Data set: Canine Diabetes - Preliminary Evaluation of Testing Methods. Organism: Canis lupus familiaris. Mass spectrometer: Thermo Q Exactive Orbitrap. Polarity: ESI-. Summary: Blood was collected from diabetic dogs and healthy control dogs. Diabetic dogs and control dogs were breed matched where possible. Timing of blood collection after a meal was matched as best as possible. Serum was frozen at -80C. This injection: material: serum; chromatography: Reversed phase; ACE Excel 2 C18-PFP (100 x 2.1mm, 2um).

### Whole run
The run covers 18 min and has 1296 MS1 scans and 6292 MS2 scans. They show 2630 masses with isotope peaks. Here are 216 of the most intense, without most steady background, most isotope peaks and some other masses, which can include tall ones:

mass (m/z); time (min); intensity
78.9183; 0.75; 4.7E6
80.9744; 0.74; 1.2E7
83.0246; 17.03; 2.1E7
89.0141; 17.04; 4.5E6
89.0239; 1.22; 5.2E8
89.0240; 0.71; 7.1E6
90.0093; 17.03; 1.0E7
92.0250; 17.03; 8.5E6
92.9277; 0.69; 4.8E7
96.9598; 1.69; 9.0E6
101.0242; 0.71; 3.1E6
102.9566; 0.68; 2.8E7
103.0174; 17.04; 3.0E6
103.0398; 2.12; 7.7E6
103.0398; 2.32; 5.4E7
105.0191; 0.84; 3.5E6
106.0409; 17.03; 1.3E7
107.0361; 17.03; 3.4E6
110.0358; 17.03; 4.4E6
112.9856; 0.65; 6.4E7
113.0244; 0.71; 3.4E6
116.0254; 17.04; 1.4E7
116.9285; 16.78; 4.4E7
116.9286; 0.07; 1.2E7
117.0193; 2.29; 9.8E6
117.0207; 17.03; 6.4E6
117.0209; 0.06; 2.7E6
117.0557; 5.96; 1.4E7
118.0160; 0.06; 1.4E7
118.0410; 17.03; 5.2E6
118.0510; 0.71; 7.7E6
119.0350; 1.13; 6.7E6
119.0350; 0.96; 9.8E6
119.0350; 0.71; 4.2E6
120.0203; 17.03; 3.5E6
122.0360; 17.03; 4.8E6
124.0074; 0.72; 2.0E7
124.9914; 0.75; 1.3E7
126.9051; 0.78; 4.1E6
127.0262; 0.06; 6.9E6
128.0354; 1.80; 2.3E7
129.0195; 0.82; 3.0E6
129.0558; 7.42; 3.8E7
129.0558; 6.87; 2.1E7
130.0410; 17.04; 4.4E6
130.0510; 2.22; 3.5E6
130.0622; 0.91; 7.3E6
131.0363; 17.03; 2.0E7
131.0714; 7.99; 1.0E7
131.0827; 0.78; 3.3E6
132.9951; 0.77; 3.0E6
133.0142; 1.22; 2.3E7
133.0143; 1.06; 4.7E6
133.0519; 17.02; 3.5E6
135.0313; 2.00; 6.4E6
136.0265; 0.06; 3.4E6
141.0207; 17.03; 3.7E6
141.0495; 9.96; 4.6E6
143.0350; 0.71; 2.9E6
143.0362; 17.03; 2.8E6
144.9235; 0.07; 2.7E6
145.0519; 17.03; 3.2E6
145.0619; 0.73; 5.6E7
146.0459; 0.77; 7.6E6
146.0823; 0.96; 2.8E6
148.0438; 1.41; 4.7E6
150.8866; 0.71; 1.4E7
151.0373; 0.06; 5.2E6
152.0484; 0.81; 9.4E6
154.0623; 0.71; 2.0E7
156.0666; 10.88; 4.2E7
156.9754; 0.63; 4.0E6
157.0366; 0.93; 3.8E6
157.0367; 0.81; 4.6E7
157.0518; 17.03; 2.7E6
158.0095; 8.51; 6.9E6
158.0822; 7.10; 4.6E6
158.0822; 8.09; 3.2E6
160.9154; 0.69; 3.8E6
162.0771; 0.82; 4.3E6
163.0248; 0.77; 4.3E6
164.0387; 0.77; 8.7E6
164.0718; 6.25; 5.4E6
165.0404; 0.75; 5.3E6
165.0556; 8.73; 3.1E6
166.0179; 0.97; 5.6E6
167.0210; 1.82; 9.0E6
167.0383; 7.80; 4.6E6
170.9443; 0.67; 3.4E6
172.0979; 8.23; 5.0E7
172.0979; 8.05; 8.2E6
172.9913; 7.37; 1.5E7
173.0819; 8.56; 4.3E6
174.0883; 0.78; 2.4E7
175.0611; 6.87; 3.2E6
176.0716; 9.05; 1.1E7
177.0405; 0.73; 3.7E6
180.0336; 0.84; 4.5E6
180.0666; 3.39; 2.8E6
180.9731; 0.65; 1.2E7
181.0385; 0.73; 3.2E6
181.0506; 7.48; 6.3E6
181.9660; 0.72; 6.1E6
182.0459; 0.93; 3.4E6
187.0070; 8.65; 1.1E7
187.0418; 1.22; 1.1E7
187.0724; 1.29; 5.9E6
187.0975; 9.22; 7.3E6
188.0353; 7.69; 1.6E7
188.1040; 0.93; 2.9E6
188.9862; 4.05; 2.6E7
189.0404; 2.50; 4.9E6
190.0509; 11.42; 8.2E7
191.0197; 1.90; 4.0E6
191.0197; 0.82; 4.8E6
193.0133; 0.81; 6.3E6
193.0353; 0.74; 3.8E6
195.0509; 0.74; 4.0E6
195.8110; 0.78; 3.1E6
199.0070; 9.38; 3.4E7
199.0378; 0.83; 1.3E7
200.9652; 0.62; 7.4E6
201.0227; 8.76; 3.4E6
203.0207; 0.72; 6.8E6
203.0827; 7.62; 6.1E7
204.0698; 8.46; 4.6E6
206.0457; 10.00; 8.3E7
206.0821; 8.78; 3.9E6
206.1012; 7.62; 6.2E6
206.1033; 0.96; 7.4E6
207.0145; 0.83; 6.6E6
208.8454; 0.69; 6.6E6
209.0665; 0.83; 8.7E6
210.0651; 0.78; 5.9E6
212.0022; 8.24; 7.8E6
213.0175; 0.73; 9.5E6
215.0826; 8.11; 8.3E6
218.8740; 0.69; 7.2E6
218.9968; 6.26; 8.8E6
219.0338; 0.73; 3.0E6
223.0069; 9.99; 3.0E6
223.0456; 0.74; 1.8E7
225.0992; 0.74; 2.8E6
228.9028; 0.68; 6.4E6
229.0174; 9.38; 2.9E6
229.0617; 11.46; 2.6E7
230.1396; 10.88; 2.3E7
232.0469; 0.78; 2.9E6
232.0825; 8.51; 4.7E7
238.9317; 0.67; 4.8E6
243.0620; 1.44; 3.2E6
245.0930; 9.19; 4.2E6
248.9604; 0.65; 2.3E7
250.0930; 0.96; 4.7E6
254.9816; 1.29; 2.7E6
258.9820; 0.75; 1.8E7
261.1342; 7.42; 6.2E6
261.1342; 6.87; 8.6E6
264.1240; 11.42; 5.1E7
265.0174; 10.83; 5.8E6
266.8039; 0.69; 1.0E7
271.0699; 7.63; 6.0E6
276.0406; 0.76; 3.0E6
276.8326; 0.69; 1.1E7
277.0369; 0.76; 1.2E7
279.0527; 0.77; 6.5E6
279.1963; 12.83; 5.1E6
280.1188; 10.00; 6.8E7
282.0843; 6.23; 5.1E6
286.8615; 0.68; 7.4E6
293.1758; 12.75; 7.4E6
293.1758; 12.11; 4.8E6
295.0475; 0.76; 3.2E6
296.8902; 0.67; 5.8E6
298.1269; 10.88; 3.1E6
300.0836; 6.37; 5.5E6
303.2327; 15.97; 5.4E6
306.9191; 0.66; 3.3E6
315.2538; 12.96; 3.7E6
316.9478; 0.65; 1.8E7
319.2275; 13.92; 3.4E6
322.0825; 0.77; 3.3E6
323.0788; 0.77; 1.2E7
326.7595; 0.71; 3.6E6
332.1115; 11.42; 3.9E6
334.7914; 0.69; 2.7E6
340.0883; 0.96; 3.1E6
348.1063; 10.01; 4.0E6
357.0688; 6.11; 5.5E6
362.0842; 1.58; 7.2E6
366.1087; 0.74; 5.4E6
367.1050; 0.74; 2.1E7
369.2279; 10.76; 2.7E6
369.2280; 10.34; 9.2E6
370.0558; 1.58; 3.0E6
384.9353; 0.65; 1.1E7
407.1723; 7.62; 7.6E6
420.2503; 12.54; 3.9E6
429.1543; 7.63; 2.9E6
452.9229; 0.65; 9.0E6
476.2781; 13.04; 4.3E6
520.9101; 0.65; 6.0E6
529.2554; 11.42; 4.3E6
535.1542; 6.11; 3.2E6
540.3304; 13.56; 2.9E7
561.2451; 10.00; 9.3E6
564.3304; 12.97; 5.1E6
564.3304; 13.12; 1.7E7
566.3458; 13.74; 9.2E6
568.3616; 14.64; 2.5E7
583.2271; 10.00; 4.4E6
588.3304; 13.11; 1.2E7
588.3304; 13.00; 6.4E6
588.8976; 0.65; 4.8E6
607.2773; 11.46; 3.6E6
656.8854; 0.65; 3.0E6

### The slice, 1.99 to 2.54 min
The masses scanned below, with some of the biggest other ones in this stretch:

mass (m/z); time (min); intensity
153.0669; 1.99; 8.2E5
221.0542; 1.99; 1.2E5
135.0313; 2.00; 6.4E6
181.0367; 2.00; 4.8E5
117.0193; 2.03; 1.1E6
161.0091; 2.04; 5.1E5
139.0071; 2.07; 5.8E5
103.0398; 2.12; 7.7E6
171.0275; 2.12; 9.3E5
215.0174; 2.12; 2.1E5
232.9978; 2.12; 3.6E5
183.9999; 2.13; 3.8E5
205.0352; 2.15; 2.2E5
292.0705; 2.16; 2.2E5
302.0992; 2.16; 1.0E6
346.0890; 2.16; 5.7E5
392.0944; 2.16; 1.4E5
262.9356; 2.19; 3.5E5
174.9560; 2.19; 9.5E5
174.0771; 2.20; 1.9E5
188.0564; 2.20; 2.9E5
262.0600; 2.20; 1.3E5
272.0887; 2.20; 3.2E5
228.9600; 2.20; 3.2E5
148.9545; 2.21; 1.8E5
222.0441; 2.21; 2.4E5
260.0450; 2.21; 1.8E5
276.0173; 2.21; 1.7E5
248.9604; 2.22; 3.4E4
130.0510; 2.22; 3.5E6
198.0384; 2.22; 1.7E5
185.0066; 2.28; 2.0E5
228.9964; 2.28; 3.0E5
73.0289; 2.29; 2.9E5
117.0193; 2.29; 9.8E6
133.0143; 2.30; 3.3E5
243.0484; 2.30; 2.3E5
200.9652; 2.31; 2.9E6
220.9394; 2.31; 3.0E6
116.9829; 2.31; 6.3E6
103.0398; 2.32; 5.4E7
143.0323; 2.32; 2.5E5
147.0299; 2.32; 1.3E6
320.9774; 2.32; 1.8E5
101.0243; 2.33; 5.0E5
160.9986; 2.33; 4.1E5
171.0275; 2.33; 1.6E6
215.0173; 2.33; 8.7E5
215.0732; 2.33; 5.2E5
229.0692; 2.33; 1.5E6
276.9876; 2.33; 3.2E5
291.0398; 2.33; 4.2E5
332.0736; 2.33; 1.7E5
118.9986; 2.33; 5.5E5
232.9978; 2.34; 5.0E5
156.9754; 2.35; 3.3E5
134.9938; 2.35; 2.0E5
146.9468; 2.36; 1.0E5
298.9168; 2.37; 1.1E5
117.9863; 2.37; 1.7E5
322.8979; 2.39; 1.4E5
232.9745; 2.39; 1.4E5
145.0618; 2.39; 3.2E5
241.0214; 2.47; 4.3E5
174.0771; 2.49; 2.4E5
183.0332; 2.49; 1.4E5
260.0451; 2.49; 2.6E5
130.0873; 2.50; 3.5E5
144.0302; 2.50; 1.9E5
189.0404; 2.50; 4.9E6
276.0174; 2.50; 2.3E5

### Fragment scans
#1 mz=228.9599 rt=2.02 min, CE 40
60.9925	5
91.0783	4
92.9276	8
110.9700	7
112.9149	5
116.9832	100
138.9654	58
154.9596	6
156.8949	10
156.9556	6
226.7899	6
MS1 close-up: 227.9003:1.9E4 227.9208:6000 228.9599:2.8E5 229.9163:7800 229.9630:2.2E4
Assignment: Likely inorganic or metal-containing ion.

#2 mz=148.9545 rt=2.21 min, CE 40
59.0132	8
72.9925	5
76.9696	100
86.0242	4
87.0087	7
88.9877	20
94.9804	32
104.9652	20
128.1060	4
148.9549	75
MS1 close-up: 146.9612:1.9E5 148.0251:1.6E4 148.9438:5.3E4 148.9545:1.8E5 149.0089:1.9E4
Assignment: Likely inorganic or metal-containing ion.

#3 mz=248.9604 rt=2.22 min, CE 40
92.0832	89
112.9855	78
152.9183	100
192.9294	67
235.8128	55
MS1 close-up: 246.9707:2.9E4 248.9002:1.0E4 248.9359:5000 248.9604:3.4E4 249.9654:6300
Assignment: Likely inorganic or metal-containing ion.

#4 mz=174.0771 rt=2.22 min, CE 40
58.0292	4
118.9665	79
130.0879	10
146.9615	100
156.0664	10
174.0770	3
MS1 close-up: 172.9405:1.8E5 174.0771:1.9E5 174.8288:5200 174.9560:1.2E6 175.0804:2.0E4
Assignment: Fragments: 156.0664 C7H10NO3-, 130.0879 C6H12NO2-. The ion is C7H12NO4-. Some main peaks are unassigned, so the spectrum may be mixed.

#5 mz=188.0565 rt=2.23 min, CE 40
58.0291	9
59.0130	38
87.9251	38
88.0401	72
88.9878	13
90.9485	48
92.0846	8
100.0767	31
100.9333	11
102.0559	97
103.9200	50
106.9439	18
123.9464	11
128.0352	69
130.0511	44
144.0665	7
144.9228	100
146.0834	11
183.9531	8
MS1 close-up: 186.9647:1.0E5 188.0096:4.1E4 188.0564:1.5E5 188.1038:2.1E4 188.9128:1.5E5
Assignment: The ion is C7H10NO5-. Class: Carboxylic acids and derivatives.

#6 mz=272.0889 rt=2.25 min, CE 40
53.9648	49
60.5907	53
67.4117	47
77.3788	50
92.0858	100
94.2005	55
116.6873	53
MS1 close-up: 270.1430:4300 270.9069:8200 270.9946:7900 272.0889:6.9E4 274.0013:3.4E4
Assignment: The ion is C10H14N3O6-. A better scan would help confirm this. Some main peaks are unassigned, so the spectrum may be mixed.

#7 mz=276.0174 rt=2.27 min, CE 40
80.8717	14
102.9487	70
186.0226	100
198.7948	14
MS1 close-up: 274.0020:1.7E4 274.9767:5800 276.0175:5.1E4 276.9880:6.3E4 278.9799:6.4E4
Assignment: Likely inorganic or metal-containing ion.

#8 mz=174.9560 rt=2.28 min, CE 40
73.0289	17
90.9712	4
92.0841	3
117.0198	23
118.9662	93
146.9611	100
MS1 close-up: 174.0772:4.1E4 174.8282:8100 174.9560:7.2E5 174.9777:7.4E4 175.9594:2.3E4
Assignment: Probably not a sample metabolite as such: calcium adduct ion, CaC3H3O6-.

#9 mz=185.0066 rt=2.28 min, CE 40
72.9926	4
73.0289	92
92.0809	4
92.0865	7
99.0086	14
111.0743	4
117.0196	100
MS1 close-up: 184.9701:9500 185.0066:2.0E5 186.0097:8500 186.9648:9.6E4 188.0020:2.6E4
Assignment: The ion is C5H6NaO6-. This ion alone may not settle the call.

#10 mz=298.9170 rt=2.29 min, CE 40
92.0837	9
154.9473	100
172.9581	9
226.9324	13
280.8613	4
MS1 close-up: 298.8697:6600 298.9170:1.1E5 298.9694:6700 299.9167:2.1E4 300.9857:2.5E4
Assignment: Likely inorganic or metal-containing ion.

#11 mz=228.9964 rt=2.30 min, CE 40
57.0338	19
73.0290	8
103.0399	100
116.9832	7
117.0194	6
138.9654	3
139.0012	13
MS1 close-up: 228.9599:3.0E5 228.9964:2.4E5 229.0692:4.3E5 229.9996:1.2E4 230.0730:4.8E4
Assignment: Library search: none. No formula scored well. The spectrum may be mixed.

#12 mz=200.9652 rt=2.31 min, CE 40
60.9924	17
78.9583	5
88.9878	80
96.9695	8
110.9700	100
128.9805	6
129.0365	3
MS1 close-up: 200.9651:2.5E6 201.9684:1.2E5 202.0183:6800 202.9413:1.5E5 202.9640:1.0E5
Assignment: Likely inorganic or metal-containing ion.

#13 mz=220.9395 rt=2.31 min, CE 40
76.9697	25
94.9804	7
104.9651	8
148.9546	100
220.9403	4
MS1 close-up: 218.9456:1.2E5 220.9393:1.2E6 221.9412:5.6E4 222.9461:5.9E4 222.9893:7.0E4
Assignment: Likely inorganic or metal-containing ion.

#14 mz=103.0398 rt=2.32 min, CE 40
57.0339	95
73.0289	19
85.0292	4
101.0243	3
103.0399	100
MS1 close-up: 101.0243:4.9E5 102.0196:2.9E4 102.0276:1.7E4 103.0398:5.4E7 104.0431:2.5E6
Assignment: Assigned product ions: 73.0289 C3H5O2-, 57.0339 C3H5O-. The ion is C4H7O3-.

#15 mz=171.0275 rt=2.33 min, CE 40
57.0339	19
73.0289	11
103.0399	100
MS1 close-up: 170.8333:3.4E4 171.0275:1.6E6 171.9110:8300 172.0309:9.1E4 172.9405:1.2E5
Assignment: Appears at about the same time as scan 14, and the two masses fit one molecule, C4H8O3, as [M-H]- there and [M-H+HCOONa]- here. So this ion is probably C5H8NaO5-.

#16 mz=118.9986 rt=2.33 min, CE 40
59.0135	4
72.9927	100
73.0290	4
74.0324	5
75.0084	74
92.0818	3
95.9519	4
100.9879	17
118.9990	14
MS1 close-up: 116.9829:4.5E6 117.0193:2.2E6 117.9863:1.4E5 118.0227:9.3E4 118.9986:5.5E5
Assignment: The ion is C3H3O5-.

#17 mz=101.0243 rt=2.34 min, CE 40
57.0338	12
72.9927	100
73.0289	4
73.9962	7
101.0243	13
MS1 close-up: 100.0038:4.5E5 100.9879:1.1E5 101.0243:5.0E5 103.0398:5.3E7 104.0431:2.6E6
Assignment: Best ion formula, uncertain: C4H5O3-.

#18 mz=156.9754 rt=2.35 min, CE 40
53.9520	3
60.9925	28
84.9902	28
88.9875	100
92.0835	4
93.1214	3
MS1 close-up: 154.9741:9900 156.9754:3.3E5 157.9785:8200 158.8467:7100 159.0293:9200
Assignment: Probably not a sample metabolite as such: magnesium adduct ion, MgC5H2O3Na-.

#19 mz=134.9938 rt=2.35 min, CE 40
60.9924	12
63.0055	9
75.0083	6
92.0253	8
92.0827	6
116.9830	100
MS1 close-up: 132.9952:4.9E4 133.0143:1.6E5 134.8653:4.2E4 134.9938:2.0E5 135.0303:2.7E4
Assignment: Best ion formula, uncertain: C3H3O6-.

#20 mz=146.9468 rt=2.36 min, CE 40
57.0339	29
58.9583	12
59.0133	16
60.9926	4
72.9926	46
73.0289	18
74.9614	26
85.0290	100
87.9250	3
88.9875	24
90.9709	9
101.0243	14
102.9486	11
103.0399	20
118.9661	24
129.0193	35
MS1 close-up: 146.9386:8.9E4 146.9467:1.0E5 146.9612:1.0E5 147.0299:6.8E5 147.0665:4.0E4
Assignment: Likely inorganic or metal-containing ion. A better scan would help confirm this. The spectrum may be mixed.

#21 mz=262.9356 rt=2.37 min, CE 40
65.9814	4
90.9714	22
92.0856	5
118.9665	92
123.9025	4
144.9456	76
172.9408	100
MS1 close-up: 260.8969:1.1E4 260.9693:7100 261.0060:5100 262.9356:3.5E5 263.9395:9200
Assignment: Likely inorganic or metal-containing ion.

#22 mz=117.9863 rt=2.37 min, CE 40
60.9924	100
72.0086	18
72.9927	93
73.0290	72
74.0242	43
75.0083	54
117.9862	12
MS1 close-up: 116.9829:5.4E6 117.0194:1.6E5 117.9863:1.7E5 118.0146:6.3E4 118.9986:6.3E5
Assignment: Ion C3HO5-, likely [M-H]- of C3H2O5; structure open. The selected precursor is its M+1 isotope peak.

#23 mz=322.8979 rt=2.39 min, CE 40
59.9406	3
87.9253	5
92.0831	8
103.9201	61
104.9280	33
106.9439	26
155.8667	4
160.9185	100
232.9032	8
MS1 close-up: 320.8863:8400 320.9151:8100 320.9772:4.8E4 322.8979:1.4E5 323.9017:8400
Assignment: Likely inorganic or metal-containing ion.

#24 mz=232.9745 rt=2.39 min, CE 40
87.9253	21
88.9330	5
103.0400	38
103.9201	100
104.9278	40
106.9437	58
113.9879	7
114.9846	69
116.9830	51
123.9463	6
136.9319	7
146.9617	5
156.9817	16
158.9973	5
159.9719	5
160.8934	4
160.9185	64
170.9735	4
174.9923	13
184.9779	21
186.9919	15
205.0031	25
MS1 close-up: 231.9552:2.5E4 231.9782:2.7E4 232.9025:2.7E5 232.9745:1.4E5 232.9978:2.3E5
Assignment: Likely inorganic or metal-containing ion. The spectrum may be mixed.

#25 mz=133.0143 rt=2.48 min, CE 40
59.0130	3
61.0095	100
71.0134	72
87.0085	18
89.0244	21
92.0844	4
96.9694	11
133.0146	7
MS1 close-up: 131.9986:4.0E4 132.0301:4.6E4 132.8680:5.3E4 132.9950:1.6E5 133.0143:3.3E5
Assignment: Peaks explained: 89.0244 C3H5O3-, 87.0085 C3H3O3-, 71.0134 C3H3O2-. The ion is C4H5O5-.

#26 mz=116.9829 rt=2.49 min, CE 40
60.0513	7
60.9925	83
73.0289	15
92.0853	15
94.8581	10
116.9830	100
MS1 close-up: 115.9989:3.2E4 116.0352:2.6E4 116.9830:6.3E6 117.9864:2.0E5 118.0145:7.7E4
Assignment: The ion is C3HO5-. Class: Carboxylic acids and derivatives. Possibly formed in the source.

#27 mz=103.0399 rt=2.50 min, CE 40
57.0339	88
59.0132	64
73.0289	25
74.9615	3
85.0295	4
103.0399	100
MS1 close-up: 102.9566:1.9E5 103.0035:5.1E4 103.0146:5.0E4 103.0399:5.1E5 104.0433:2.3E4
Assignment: Comes out with scan 15, and the two masses fit one molecule, C4H8O3, as [M-H+HCOONa]- there and [M-H]- here. That would make the ion C4H7O3-.

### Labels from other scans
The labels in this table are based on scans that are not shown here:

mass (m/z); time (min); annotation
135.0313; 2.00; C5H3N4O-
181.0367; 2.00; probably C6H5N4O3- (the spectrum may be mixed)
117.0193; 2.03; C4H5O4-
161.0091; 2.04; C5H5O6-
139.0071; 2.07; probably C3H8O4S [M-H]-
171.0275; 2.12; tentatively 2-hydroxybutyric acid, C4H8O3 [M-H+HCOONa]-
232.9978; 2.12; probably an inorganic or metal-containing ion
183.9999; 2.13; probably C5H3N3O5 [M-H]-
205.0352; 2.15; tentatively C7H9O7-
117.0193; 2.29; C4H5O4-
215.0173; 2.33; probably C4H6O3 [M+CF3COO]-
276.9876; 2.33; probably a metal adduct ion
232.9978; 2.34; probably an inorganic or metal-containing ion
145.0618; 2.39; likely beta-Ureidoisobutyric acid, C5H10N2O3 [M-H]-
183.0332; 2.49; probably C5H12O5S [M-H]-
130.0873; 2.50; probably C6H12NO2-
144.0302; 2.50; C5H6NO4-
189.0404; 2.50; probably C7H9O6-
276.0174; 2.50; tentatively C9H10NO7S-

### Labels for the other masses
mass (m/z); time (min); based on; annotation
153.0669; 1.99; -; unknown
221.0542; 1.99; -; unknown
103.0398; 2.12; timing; probably [M-H]- of the molecule that gives 171.0275 (tentatively 2-hydroxybutyric acid)
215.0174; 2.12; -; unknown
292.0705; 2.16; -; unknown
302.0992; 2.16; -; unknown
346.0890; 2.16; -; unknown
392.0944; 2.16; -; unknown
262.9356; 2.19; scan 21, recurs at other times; probably an inorganic or metal-containing ion (perhaps background, or a peak's tail)
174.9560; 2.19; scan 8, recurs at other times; probably a calcium adduct ion (perhaps background, or a peak's tail)
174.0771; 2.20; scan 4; probably C7H12NO4- (the spectrum may be mixed)
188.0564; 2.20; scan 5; C7H10NO5-
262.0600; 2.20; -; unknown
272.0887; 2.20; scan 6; probably C10H14N3O6- (the spectrum may be mixed)
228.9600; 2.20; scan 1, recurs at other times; probably an inorganic or metal-containing ion (perhaps background, or a peak's tail)
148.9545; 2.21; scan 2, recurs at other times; probably an inorganic or metal-containing ion (perhaps background, or a peak's tail)
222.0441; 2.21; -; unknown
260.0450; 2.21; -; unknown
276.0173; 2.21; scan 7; probably an inorganic or metal-containing ion
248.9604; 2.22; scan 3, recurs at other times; probably an inorganic or metal-containing ion (perhaps background, or a peak's tail)
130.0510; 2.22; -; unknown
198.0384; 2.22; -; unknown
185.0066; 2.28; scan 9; probably C5H6NaO6-
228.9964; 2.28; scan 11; unknown
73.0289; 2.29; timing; probably an in-source fragment of the molecule that gives 185.0066 (C5H6NaO6-)
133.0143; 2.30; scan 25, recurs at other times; C4H5O5- (perhaps background, or a peak's tail)
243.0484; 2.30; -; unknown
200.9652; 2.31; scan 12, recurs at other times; probably an inorganic or metal-containing ion (perhaps background, or a peak's tail)
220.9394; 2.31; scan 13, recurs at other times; probably an inorganic or metal-containing ion (perhaps background, or a peak's tail)
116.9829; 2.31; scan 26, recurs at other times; C3HO5- (perhaps background, or a peak's tail)
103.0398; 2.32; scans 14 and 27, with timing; probably [M-H]- of the molecule that gives 171.0275 (C4H8O3)
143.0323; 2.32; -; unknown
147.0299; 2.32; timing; probably [M+HCOO]- of the molecule that gives 215.0173 (C4H6O3)
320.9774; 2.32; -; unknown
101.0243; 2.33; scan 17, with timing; probably [M-H]- of the molecule that gives 215.0173 (C4H6O3)
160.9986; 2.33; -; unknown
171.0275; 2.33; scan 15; probably C4H8O3 [M-H+HCOONa]-
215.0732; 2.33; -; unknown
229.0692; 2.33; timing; probably [2M+Na-2H]- of the molecule that gives 171.0275 (C4H8O3)
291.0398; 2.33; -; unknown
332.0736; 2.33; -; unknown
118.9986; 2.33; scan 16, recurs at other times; C3H3O5- (perhaps background, or a peak's tail)
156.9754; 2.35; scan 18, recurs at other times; probably a magnesium adduct ion (perhaps background, or a peak's tail)
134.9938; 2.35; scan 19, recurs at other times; tentatively C3H3O6- (perhaps background, or a peak's tail)
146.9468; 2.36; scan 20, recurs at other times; probably an inorganic or metal-containing ion (perhaps background, or a peak's tail)
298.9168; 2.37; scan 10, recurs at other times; probably an inorganic or metal-containing ion (perhaps background, or a peak's tail)
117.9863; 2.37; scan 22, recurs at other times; perhaps an isotope peak of C3HO5- (perhaps background, or a peak's tail)
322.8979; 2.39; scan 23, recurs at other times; probably an inorganic or metal-containing ion (perhaps background, or a peak's tail)
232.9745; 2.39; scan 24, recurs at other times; probably an inorganic or metal-containing ion (perhaps background, or a peak's tail)
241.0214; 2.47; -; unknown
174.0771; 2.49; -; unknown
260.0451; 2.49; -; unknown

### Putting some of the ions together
- At 2.12 min, 2 masses probably come from one molecule, tentatively 2-hydroxybutyric acid (C4H8O3): 171.0275 [M-H+HCOONa]- and 103.0398 [M-H]-.
- At 2.33 min, 3 masses probably come from one molecule, C4H8O3: 171.0275 [M-H+HCOONa]-, 103.0398 [M-H]- and 229.0692 [2M+Na-2H]-.
- At 2.33 min, 3 masses probably come from one molecule, C4H6O3: 215.0173 [M+CF3COO]-, 101.0243 [M-H]- and 147.0299 [M+HCOO]-.